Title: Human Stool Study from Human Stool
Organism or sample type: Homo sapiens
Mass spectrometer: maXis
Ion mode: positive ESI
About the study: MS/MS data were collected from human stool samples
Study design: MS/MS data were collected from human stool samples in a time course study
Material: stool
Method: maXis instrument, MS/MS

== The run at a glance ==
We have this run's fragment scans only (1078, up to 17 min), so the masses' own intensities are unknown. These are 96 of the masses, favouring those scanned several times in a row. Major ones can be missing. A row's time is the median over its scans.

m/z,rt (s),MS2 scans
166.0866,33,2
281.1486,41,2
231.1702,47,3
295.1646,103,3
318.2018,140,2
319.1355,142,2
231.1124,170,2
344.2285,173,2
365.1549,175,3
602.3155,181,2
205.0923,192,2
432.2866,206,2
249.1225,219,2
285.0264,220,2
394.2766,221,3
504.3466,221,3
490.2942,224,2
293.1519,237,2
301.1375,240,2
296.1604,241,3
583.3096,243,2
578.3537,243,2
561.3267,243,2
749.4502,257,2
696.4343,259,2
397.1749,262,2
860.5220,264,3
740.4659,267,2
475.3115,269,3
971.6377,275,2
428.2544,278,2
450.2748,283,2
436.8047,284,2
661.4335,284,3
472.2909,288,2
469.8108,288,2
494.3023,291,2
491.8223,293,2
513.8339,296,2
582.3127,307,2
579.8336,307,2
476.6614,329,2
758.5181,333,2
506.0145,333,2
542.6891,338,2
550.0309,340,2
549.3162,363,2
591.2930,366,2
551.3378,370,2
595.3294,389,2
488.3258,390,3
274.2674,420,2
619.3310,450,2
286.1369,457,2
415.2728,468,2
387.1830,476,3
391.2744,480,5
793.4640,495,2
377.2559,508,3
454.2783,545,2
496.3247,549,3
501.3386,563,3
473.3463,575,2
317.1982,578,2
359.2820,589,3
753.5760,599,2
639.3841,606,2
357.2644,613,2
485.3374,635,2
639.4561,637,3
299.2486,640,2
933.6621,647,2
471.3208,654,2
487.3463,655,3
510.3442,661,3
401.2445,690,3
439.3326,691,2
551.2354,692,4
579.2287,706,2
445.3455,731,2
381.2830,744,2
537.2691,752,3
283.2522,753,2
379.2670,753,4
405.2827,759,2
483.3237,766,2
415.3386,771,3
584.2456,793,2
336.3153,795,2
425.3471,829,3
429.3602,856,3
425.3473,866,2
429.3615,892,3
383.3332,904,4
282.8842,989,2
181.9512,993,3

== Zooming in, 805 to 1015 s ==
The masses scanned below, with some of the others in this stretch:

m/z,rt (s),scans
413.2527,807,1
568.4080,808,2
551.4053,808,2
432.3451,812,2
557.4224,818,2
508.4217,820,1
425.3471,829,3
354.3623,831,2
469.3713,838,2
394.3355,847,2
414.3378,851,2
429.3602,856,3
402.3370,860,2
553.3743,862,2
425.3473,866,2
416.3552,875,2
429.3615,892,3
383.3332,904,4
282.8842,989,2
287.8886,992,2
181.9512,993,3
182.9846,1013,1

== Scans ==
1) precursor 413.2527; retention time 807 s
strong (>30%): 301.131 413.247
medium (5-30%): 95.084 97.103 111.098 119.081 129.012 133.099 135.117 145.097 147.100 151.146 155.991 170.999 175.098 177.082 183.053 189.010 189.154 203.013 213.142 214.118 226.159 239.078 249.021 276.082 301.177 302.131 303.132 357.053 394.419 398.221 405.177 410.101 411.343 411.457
Small ions: 135.117 C10H15+, 97.103 C7H13+.

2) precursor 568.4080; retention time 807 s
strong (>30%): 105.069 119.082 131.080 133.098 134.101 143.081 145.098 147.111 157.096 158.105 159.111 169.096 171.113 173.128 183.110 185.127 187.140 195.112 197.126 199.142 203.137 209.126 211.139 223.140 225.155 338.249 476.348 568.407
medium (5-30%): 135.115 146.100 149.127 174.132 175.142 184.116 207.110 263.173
Small ions: 149.127 C6H17N2O2+, 131.080 C5H11N2O2+.

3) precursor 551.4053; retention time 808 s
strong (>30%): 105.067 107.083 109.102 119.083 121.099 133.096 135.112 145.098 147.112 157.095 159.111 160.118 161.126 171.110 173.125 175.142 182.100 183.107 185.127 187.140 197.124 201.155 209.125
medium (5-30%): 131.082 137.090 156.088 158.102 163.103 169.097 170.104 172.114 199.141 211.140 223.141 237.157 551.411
Best ion formula, uncertain: C31H55N2O6+.
Annotated peaks: 551.411 C31H55N2O6+ precursor; 185.127 C9H17N2O2+; 172.114 C12H14N+; 169.097 C8H13N2O2+; 159.111 C7H15N2O2+; 147.112 C6H15N2O2+; 145.098 C6H13N2O2+; 135.112 C5H15N2O2+; 133.096 C5H13N2O2+; 131.082 C5H11N2O2+; 121.099 C4H13N2O2+; 119.083 C4H11N2O2+; 109.102 C8H13+; 107.083 C3H11N2O2+; 105.067 C3H9N2O2+

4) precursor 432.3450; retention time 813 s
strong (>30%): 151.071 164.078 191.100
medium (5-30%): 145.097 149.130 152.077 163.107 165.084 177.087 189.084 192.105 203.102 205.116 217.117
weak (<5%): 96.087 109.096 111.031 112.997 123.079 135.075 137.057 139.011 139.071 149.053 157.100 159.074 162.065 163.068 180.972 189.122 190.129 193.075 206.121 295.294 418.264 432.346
Best ion formula, uncertain: C27H46NO3+. Some main peaks are unassigned, so the spectrum may be mixed.

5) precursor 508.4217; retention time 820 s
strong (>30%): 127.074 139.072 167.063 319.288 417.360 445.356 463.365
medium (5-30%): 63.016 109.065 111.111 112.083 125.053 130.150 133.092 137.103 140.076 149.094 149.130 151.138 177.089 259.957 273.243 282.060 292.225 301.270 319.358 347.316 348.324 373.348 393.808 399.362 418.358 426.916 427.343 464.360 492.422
Precursor loses C2H7N to 463.365, C3H9NO2 to 417.360.

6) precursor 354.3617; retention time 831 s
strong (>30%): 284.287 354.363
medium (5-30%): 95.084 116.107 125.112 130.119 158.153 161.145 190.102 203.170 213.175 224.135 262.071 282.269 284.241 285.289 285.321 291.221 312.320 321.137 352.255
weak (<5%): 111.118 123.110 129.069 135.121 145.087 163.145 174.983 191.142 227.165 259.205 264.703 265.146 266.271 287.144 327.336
Small ions: 111.118 C8H15+.

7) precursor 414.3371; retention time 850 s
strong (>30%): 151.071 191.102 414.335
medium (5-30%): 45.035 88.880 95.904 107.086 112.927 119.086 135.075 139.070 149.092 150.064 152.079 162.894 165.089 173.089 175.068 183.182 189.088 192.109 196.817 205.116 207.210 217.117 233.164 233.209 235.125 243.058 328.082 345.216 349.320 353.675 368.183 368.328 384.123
Best ion formula, uncertain: C27H44NO2+. Some main peaks are unassigned, so the spectrum may be mixed.

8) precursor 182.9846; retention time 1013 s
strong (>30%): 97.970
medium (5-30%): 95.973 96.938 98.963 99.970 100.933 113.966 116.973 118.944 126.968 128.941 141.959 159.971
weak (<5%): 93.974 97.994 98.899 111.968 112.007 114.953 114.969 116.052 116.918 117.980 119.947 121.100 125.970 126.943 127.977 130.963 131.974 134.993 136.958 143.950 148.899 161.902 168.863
Reads as inorganic or metal-containing ion.

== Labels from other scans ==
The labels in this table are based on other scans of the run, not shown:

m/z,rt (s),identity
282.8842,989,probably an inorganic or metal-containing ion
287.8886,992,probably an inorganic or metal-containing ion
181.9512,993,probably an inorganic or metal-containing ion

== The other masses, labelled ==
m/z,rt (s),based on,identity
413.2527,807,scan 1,not assigned
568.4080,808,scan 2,not assigned
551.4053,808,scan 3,tentatively C31H55N2O6+
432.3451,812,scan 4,tentatively C27H46NO3+ (the spectrum may be mixed)
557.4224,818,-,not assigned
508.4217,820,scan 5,not assigned
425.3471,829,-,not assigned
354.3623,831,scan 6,not assigned
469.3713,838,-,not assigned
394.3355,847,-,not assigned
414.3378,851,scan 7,tentatively C27H44NO2+ (the spectrum may be mixed)
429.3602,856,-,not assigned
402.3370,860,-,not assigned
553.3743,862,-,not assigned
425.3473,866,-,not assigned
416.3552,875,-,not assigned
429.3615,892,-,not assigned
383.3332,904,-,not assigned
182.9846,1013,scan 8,probably an inorganic or metal-containing ion